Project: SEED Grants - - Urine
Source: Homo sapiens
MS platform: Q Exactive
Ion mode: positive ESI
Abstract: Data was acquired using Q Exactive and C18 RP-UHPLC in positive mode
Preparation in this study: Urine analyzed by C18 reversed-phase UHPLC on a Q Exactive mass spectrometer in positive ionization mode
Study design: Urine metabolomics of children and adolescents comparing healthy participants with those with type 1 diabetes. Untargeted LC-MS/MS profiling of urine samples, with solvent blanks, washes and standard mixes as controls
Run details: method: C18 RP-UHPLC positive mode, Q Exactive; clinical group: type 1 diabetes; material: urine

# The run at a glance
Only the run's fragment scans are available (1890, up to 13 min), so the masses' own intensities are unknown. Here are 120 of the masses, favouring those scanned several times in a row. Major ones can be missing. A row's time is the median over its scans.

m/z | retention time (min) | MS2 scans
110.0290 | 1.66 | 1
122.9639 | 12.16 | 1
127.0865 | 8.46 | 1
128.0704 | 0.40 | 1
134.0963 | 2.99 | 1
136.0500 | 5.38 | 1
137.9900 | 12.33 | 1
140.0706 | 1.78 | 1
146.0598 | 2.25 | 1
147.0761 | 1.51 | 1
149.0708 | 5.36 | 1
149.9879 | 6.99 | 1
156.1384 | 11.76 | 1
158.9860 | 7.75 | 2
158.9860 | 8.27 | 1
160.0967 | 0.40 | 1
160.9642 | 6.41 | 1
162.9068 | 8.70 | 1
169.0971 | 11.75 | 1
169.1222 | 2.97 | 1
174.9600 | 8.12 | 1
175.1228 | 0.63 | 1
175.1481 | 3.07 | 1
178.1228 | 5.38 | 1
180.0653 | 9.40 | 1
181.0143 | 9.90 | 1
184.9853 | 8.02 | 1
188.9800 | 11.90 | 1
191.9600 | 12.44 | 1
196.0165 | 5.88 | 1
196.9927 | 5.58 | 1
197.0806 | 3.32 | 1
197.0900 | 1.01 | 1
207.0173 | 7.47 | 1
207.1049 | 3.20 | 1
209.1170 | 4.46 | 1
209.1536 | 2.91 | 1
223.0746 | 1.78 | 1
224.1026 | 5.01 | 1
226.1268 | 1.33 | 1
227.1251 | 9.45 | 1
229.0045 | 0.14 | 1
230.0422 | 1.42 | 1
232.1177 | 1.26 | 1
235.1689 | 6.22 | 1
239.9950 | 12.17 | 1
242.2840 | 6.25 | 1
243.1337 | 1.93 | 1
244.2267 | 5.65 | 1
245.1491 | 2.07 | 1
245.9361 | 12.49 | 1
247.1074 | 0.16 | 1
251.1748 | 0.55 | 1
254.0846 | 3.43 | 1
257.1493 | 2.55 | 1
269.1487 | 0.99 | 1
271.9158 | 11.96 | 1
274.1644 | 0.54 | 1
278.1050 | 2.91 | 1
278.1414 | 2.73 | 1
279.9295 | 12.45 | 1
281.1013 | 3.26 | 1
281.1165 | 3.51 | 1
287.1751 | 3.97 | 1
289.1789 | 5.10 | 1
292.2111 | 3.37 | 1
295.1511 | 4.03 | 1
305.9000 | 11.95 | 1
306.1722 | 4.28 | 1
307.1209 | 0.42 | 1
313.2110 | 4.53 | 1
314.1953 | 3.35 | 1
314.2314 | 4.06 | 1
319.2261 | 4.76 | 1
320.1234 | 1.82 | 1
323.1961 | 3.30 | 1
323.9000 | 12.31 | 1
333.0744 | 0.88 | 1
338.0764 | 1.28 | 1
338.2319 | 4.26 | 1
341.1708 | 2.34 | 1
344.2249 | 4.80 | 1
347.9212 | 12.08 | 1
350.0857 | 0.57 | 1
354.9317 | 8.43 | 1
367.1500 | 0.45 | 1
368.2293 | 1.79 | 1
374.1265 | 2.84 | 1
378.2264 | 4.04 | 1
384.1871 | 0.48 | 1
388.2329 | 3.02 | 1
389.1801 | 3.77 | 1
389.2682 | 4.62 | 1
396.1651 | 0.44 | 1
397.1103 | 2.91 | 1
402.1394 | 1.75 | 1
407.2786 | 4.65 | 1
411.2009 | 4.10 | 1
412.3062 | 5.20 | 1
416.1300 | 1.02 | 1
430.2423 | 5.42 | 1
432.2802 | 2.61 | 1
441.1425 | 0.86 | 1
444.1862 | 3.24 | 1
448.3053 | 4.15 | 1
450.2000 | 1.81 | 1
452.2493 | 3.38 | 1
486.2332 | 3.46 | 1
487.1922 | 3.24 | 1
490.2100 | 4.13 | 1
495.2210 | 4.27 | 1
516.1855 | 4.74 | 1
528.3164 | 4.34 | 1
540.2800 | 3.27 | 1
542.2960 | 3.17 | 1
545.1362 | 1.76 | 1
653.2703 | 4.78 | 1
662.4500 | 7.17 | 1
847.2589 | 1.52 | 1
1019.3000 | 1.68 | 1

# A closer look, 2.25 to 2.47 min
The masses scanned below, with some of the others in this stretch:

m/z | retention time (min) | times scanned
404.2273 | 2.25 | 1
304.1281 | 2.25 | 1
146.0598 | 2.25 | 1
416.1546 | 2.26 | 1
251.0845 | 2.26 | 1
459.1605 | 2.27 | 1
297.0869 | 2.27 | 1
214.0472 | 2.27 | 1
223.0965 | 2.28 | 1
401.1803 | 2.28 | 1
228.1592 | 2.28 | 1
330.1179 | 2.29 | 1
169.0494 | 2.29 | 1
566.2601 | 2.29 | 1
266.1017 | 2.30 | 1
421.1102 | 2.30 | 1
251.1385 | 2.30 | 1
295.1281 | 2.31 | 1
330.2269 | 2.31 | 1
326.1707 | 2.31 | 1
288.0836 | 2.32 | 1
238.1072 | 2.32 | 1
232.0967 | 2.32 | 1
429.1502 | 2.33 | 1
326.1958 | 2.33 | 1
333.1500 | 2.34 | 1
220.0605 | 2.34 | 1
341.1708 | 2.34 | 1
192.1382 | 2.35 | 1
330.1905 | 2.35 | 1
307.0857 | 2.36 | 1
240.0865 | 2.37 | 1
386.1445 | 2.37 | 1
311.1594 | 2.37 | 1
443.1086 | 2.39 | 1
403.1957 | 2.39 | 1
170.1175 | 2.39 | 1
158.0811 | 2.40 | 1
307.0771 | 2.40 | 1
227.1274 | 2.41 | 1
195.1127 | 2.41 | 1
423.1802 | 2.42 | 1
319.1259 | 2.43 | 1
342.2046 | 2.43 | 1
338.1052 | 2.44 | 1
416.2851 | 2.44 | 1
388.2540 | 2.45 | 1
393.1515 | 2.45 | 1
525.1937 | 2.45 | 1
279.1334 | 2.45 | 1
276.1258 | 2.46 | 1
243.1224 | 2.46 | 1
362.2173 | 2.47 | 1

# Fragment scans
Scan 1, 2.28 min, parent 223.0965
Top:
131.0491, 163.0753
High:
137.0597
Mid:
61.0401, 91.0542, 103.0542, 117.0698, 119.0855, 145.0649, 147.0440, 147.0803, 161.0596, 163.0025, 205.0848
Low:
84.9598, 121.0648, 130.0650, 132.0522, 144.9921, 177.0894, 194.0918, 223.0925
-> Ion formula C12H15O4+; adduct and structure open. Estimated probability 1.00.
Assigned peaks:
205.0848 = C12H13O3+
163.0753 = C10H11O2+
161.0596 = C10H9O2+
147.0803 = C10H11O+
147.0440 = C9H7O2+
145.0649 = C10H9O+
137.0597 = C8H9O2+
131.0491 = C9H7O+
121.0648 = C8H9O+
119.0855 = C9H11+
117.0698 = C9H9+
103.0542 = C8H7+
91.0542 = C7H7+

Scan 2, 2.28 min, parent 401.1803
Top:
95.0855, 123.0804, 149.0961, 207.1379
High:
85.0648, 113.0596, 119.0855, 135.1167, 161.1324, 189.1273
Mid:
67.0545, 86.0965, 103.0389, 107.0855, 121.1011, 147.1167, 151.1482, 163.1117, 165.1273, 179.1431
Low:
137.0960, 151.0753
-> Likely formula C19H28O9 ([M+H]+, ion C19H29O9+). Estimated probability 0.85.
Assigned peaks:
207.1379 = C13H19O2+
189.1273 = C13H17O+
179.1431 = C12H19O+
165.1273 = C11H17O+
163.1117 = C11H15O+
161.1324 = C12H17+
151.1482 = C11H19+
151.0753 = C9H11O2+
149.0961 = C10H13O+
147.1167 = C11H15+
137.0960 = C9H13O+
135.1167 = C10H15+
123.0804 = C8H11O+
121.1011 = C9H13+
119.0855 = C9H11+
113.0596 = C6H9O2+
107.0855 = C8H11+
103.0389 = C4H7O3+
95.0855 = C7H11+
85.0648 = C5H9O+
67.0545 = C5H7+

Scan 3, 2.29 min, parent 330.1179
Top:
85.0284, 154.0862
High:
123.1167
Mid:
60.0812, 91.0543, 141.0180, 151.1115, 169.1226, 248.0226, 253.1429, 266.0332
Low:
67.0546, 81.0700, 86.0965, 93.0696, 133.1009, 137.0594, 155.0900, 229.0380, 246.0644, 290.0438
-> Likely formula C14H19NO8 ([M+H]+, ion C14H20NO8+). Estimated probability 0.91.
Assigned peaks:
169.1226 = C10H17O2+
154.0862 = C8H12NO2+
151.1115 = C10H15O+
141.0180 = C6H5O4+
123.1167 = C9H15+
91.0543 = C7H7+
86.0965 = C5H12N+
85.0284 = C4H5O2+
81.0700 = C6H9+
60.0812 = C3H10N+

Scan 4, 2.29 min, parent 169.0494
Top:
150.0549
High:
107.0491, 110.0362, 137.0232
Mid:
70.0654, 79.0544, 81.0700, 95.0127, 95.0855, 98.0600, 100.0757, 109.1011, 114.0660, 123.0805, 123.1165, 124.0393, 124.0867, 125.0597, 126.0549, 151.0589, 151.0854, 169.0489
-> Precursor loses CH4O to 137.0232. Small ions: 125.0597 C7H9O2+, 124.0393 C6H6NO2+, 107.0491 C7H7O+, 95.0127 C5H3O2+, 81.0700 C6H9+, 79.0544 C6H7+.

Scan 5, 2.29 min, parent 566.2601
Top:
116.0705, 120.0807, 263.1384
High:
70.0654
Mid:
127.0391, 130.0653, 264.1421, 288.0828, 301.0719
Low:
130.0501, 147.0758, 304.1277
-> Best ion formula, uncertain: C29H36N5O7+. Estimated probability 0.77.
Assigned peaks:
288.0828 = C10H14N3O7+
263.1384 = C14H19N2O3+
130.0653 = C9H8N+
127.0391 = C6H7O3+
120.0807 = C8H10N+
116.0705 = C5H10NO2+
70.0654 = C4H8N+

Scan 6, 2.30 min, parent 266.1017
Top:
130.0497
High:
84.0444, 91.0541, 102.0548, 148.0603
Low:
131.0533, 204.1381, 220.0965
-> N-Phenylacetylglutamic acid, C13H15NO5, [M+H]+, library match (level 2). SMILES O=C(Cc1ccccc1)NC(CCC(=O)O)C(=O)O. Compound class: Organic acids and derivatives > Carboxylic acids and derivatives.
Assigned peaks:
220.0965 = C12H14NO3+
148.0603 = C5H10NO4+
130.0497 = C5H8NO3+
102.0548 = C4H8NO2+
91.0541 = C7H7+ benzyl/tropylium
84.0444 = C4H6NO+

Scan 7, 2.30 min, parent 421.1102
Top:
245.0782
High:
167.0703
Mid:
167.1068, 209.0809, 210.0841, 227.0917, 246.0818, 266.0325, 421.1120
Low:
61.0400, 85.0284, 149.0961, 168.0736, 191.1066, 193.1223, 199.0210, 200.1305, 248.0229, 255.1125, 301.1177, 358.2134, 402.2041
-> Likely formula C18H22O10 ([M+Na]+, ion C18H22NaO10+). Estimated probability 0.79.
Assigned peaks:
421.1120 = C18H22NaO10+ (precursor)
245.0782 = C12H14NaO4+
227.0917 = C11H15O5+
209.0809 = C11H13O4+
167.1068 = C10H15O2+
167.0703 = C9H11O3+

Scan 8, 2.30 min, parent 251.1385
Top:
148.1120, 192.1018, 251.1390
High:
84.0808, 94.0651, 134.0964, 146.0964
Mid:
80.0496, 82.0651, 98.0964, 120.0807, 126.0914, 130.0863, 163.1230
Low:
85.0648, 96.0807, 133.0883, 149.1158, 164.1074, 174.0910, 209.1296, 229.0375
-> Ion formula C13H19N2O3+; adduct and structure open. Estimated probability 0.96.
Assigned peaks:
251.1390 = C13H19N2O3+ (precursor)
192.1018 = C11H14NO2+
174.0910 = C11H12NO+
164.1074 = C10H14NO+
163.1230 = C10H15N2+
148.1120 = C10H14N+
146.0964 = C10H12N+
134.0964 = C9H12N+
130.0863 = C6H12NO2+
126.0914 = C7H12NO+
120.0807 = C8H10N+
98.0964 = C6H12N+
94.0651 = C6H8N+
84.0808 = C5H10N+
82.0651 = C5H8N+
80.0496 = C5H6N+

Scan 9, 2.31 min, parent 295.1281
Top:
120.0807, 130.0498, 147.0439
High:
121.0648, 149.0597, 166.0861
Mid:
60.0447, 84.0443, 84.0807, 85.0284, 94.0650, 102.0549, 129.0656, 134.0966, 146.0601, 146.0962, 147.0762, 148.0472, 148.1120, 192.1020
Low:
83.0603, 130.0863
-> Level 3: related to FA 9:4 amide of glutamine, with +O (+15.9949 Da). Ion C14H19N2O5+, neutral C14H18N2O5. The link is tentative.
Assigned peaks:
166.0861 = C9H12NO2+
149.0597 = C9H9O2+
147.0762 = C5H11N2O3+
147.0439 = C9H7O2+
130.0498 = C5H8NO3+
129.0656 = C5H9N2O2+
121.0648 = C8H9O+
120.0807 = C8H10N+
102.0549 = C4H8NO2+
84.0807 = C5H10N+
84.0443 = C4H6NO+
83.0603 = C4H7N2+

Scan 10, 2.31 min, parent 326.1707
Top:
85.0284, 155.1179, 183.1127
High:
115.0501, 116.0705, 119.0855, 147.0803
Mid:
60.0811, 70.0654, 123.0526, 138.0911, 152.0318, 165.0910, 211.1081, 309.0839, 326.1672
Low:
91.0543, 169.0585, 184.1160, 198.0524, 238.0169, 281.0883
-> Best ion formula, uncertain: C15H24N3O5+. Estimated probability 0.51.
Assigned peaks:
326.1672 = C15H24N3O5+ (precursor)
211.1081 = C10H15N2O3+
183.1127 = C9H15N2O2+
165.0910 = C10H13O2+
155.1179 = C8H15N2O+
147.0803 = C10H11O+
138.0911 = C8H12NO+
119.0855 = C9H11+
116.0705 = C5H10NO2+
115.0501 = C4H7N2O2+
91.0543 = C7H7+
85.0284 = C4H5O2+
70.0654 = C4H8N+
60.0811 = C3H10N+

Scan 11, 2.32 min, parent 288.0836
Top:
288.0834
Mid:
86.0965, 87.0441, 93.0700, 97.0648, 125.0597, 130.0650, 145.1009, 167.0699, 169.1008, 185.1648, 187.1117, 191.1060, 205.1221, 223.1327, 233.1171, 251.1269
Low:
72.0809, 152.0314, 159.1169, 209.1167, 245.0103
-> Elutes with scan 6, and the two masses fit one molecule, C13H15NO5, as [M+H]+ there and [M+Na]+ here. The ion is then C13H15NNaO5+.
Assigned peaks:
288.0834 = C13H15NNaO5+ (precursor)
191.1060 = C12H15O2+
167.0699 = C9H11O3+
152.0314 = C5H7NNaO3+
145.1009 = C11H13+
130.0650 = C9H8N+
125.0597 = C7H9O2+
97.0648 = C6H9O+
93.0700 = C7H9+
87.0441 = C4H7O2+
86.0965 = C5H12N+
72.0809 = C4H10N+

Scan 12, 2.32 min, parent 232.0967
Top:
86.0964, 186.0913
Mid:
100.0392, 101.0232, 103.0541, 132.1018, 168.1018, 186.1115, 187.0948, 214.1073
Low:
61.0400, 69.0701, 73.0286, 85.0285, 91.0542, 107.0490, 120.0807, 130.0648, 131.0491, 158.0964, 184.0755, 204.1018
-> Ion formula C13H14NO3+; adduct and structure open. Estimated probability 0.99.
Possible structures for C13H13NO3 [M+H]+ (probability):
8% O=C(O)C(Cc1ccccc1)N1CC=CC1=O (in silico)
4% 2-(furan-2-ylamino)-3-phenylpropanoic acid, O=C(O)C(Cc1ccccc1)Nc1ccco1
88% other
Assigned peaks:
186.0913 = C12H12NO+
184.0755 = C12H10NO+
131.0491 = C9H7O+
103.0541 = C8H7+
101.0232 = C4H5O3+
100.0392 = C4H6NO2+
85.0285 = C4H5O2+

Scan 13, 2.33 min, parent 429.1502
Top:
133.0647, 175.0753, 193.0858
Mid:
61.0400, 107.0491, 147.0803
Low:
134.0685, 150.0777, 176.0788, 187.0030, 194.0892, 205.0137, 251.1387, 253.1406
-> Formula candidates: C18H25N2O10+, score 0.66. If right, neutral C18H24N2O10, [M+H]+. Under C18H25N2O10+: peaks explained: 193.0858 C11H13O3+, 175.0753 C11H11O2+, 147.0803 C10H11O+, 133.0647 C9H9O+, 107.0491 C7H7O+.

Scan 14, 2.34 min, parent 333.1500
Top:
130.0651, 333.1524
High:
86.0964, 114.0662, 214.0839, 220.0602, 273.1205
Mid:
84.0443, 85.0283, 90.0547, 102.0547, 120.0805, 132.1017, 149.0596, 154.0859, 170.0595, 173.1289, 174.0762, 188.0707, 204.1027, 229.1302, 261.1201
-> Small ions: 130.0651 C9H8N+, 120.0805 C8H10N+, 102.0547 C4H8NO2+, 90.0547 C3H8NO2+, 86.0964 C5H12N+, 85.0283 C4H5O2+, 84.0443 C4H6NO+. Commonly read as 130.0651 (indole methylene), 120.0805 (phenylalanine immonium), 86.0964 (leucine or isoleucine immonium), though other structures fit.

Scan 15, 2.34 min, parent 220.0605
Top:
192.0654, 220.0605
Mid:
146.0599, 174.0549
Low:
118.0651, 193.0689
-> Ion formula C11H10NO4+; adduct and structure open. Estimated probability 1.00. Class: Quinolines and derivatives.
Assigned peaks:
220.0605 = C11H10NO4+ (precursor)
192.0654 = C10H10NO3+
174.0549 = C10H8NO2+
146.0599 = C9H8NO+

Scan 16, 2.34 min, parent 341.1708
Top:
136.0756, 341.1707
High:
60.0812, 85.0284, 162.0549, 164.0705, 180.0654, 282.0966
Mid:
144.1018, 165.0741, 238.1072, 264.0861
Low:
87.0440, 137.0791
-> Best ion formula, uncertain: C16H25N2O6+. Estimated probability 0.66.
Assigned peaks:
341.1707 = C16H25N2O6+ (precursor)
282.0966 = C13H16NO6+
264.0861 = C13H14NO5+
238.1072 = C12H16NO4+
180.0654 = C9H10NO3+
164.0705 = C9H10NO2+
162.0549 = C9H8NO2+
144.1018 = C7H14NO2+
136.0756 = C8H10NO+
85.0284 = C4H5O2+
60.0812 = C3H10N+

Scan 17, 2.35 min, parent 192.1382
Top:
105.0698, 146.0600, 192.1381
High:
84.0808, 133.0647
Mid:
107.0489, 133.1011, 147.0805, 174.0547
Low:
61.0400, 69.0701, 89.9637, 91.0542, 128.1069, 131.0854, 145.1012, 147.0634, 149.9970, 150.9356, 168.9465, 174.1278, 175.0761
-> Ion formula C12H18NO+; adduct and structure open. Estimated probability 0.99.
Assigned peaks:
192.1381 = C12H18NO+ (precursor)
174.1278 = C12H16N+
147.0805 = C10H11O+
145.1012 = C11H13+
133.1011 = C10H13+
133.0647 = C9H9O+
131.0854 = C10H11+
107.0489 = C7H7O+
105.0698 = C8H9+
91.0542 = C7H7+
84.0808 = C5H10N+
69.0701 = C5H9+

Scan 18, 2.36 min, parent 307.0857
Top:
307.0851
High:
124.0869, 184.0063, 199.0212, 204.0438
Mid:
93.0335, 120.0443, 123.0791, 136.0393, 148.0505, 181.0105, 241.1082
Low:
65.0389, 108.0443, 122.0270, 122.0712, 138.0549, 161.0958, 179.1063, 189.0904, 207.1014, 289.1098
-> [M+H]+ of C13H14N4O3S, probably Cc1cc(C)nc(NS(=O)(=O)c2ccc(NC=O)cc2)n1. Estimated probability 0.72. Class: Benzene and substituted derivatives.
Possible structures for C13H14N4O3S [M+H]+ (probability):
72% Cc1cc(C)nc(NS(=O)(=O)c2ccc(NC=O)cc2)n1
28% other
Assigned peaks:
307.0851 = C13H15N4O3S+ (precursor)
241.1082 = C13H13N4O+
204.0438 = C6H10N3O3S+
184.0063 = C7H6NO3S+
179.1063 = C11H15O2+
161.0958 = C11H13O+
148.0505 = C7H6N3O+
138.0549 = C7H8NO2+
136.0393 = C7H6NO2+
124.0869 = C6H10N3+
123.0791 = C6H9N3+•
122.0712 = C6H8N3+
122.0270 = C3H8NO2S+
120.0443 = C7H6NO+
108.0443 = C6H6NO+
93.0335 = C6H5O+
65.0389 = C5H5+

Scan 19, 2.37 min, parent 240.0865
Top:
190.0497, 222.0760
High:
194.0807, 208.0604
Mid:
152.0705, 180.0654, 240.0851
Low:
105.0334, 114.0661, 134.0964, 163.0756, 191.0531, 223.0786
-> Likely formula C11H13NO5 ([M+H]+, ion C11H14NO5+). Estimated probability 0.95.
Possible structures for C11H13NO5 [M+H]+ (probability):
28% monocillinol B, C=C1OC2C=C(C(=O)OC)CC(O)C2NC1=O
72% other
Assigned peaks:
240.0851 = C11H14NO5+ (precursor)
222.0760 = C11H12NO4+
208.0604 = C10H10NO4+
194.0807 = C10H12NO3+
190.0497 = C10H8NO3+
180.0654 = C9H10NO3+
152.0705 = C8H10NO2+
105.0334 = C7H5O+

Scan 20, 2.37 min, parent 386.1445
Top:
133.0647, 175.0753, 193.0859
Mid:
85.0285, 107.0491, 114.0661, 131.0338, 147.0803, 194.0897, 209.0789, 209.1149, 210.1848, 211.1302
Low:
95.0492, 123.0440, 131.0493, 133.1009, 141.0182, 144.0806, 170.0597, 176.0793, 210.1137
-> Likely formula C17H20O9 ([M+NH4]+, ion C17H24NO9+). Estimated probability 0.96.
Assigned peaks:
193.0859 = C11H13O3+
175.0753 = C11H11O2+
170.0597 = C11H8NO+
147.0803 = C10H11O+
133.1009 = C10H13+
133.0647 = C9H9O+
131.0338 = C5H7O4+
107.0491 = C7H7O+
95.0492 = C6H7O+
85.0285 = C4H5O2+

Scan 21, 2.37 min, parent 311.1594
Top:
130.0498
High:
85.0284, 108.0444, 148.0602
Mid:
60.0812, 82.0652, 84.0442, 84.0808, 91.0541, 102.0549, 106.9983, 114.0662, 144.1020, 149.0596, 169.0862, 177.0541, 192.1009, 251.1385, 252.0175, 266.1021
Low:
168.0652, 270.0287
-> Best ion formula, uncertain: C15H23N2O5+. Estimated probability 0.63.
Assigned peaks:
266.1021 = C13H16NO5+
251.1385 = C13H19N2O3+
192.1009 = C11H14NO2+
177.0541 = C10H9O3+
169.0862 = C9H13O3+
149.0596 = C9H9O2+
148.0602 = C5H10NO4+
144.1020 = C7H14NO2+
130.0498 = C5H8NO3+
108.0444 = C6H6NO+
106.9983 = C2H3O5+
102.0549 = C4H8NO2+
91.0541 = C7H7+
85.0284 = C4H5O2+
84.0808 = C5H10N+
84.0442 = C4H6NO+
82.0652 = C5H8N+
60.0812 = C3H10N+

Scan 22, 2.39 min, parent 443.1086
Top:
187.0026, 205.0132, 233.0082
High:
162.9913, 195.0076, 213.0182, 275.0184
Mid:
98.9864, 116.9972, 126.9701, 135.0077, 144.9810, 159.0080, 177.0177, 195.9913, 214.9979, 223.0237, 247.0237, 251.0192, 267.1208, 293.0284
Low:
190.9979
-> Formula candidates: C13H25N4O9P2+, score 0.09.

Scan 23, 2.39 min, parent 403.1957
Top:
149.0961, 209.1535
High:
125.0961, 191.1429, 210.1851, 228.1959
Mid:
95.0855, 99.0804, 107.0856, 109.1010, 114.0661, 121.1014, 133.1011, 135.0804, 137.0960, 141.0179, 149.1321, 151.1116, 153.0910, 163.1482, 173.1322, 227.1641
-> Likely formula C19H30O9 ([M+H]+, ion C19H31O9+). Estimated probability 0.85.
Assigned peaks:
227.1641 = C13H23O3+
209.1535 = C13H21O2+
191.1429 = C13H19O+
173.1322 = C13H17+
163.1482 = C12H19+
153.0910 = C9H13O2+
151.1116 = C10H15O+
149.1321 = C11H17+
149.0961 = C10H13O+
141.0179 = C6H5O4+
137.0960 = C9H13O+
135.0804 = C9H11O+
133.1011 = C10H13+
125.0961 = C8H13O+
121.1014 = C9H13+
109.1010 = C8H13+
107.0856 = C8H11+
99.0804 = C6H11O+
95.0855 = C7H11+

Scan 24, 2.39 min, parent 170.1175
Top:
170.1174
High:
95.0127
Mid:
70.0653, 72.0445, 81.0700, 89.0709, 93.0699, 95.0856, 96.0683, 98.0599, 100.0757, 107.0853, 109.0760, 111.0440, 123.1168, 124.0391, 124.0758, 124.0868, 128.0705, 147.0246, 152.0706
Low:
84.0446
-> Ion formula C9H16NO2+; adduct and structure open. Estimated probability 0.95.
Assigned peaks:
170.1174 = C9H16NO2+ (precursor)
128.0705 = C6H10NO2+
124.0758 = C7H10NO+
111.0440 = C6H7O2+
107.0853 = C8H11+
100.0757 = C5H10NO+
98.0599 = C5H8NO+
95.0856 = C7H11+
93.0699 = C7H9+
84.0446 = C4H6NO+
81.0700 = C6H9+
72.0445 = C3H6NO+
70.0653 = C4H8N+

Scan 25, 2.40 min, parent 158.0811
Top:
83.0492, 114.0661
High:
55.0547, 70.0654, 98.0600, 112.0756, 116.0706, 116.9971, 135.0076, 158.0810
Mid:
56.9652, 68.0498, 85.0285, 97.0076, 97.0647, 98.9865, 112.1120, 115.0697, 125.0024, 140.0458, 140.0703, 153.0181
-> Likely formula C7H11NO3 ([M+H]+, ion C7H12NO3+).

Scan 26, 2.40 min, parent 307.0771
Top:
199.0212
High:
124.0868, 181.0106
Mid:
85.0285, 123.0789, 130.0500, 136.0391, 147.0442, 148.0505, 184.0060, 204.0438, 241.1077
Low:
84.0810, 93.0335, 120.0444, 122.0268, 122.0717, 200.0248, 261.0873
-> Small ions: 130.0500 C5H8NO3+, 85.0285 C4H5O2+.

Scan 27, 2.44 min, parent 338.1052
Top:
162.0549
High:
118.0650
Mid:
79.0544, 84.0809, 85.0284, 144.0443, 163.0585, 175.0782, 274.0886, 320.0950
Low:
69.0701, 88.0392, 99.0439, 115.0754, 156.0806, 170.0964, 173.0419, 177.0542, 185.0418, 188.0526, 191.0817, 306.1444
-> Best ion formula, uncertain: C16H20NO5S+. Estimated probability 0.63.
Assigned peaks:
320.0950 = C16H18NO4S+
274.0886 = C15H16NO2S+
188.0526 = C11H10NS+
185.0418 = C12H9S+
177.0542 = C10H9O3+
175.0782 = C8H15O2S+
173.0419 = C11H9S+
162.0549 = C9H8NO2+
144.0443 = C9H6NO+
118.0650 = C8H8N+
99.0439 = C5H7O2+
88.0392 = C3H6NO2+
85.0284 = C4H5O2+
84.0809 = C5H10N+
79.0544 = C6H7+
69.0701 = C5H9+

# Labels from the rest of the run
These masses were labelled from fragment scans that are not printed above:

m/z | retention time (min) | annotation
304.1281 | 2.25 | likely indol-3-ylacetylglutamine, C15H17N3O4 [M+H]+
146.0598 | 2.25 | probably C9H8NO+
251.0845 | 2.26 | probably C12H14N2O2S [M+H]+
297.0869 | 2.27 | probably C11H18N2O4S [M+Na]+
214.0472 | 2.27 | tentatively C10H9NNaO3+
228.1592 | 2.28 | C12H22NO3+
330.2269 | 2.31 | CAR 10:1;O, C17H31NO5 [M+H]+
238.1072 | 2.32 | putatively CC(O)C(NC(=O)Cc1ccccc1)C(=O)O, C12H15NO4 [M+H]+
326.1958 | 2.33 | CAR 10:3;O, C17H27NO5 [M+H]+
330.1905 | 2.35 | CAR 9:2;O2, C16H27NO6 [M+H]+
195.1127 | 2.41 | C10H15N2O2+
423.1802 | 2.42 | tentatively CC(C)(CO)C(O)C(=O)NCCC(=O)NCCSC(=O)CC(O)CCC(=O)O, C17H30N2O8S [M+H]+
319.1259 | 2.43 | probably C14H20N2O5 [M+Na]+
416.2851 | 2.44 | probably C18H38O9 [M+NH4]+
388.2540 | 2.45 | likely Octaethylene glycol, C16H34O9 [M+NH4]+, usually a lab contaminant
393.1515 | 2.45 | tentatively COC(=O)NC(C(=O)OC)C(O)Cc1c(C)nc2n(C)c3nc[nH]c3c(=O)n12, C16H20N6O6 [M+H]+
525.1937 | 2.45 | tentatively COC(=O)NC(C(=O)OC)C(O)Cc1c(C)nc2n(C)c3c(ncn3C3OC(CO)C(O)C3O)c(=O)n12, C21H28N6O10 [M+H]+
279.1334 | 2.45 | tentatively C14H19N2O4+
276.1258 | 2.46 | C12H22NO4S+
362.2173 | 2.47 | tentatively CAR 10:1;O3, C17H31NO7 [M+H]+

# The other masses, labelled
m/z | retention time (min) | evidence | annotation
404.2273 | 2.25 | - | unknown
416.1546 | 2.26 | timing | probably [M+NH4]+ of the molecule that gives 421.1102 (C18H22O10)
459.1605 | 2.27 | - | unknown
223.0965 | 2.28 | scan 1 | C12H15O4+
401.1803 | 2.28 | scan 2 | probably C19H28O9 [M+H]+
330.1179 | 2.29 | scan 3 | probably C14H19NO8 [M+H]+
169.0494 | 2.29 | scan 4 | unknown
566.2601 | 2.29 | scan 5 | tentatively C29H36N5O7+
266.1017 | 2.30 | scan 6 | putatively N-Phenylacetylglutamic acid, C13H15NO5 [M+H]+
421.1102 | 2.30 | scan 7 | probably C18H22O10 [M+Na]+
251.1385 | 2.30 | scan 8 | C13H19N2O3+
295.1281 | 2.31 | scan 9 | C14H19N2O5+
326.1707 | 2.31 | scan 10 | tentatively C15H24N3O5+
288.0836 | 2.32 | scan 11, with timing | probably [M+Na]+ of the molecule that gives 266.1017 (putatively N-Phenylacetylglutamic acid)
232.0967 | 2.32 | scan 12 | C13H14NO3+
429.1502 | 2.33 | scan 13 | unknown
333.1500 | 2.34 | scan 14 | unknown
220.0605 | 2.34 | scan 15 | C11H10NO4+
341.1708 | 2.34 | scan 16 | tentatively C16H25N2O6+
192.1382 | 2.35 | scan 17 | C12H18NO+
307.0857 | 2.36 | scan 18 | likely Cc1cc(C)nc(NS(=O)(=O)c2ccc(NC=O)cc2)n1, C13H14N4O3S [M+H]+
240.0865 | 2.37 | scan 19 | probably C11H13NO5 [M+H]+
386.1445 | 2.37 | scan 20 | probably C17H20O9 [M+NH4]+
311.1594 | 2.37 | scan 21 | tentatively C15H23N2O5+
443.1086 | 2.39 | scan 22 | unknown
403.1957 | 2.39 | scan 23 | probably C19H30O9 [M+H]+
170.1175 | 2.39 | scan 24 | C9H16NO2+
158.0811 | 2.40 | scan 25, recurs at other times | probably C7H11NO3 [M+H]+ (perhaps background, or a peak's tail)
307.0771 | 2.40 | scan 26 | unknown
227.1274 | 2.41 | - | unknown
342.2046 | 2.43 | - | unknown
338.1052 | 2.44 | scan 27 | tentatively C16H20NO5S+
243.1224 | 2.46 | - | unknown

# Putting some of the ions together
- At 2.30 min, 2 masses probably come from one molecule, putatively N-Phenylacetylglutamic acid (C13H15NO5): 266.1017 [M+H]+ and 288.0836 [M+Na]+.
- At 2.30 min, 2 masses probably come from one molecule, C18H22O10: 421.1102 [M+Na]+ and 416.1546 [M+NH4]+.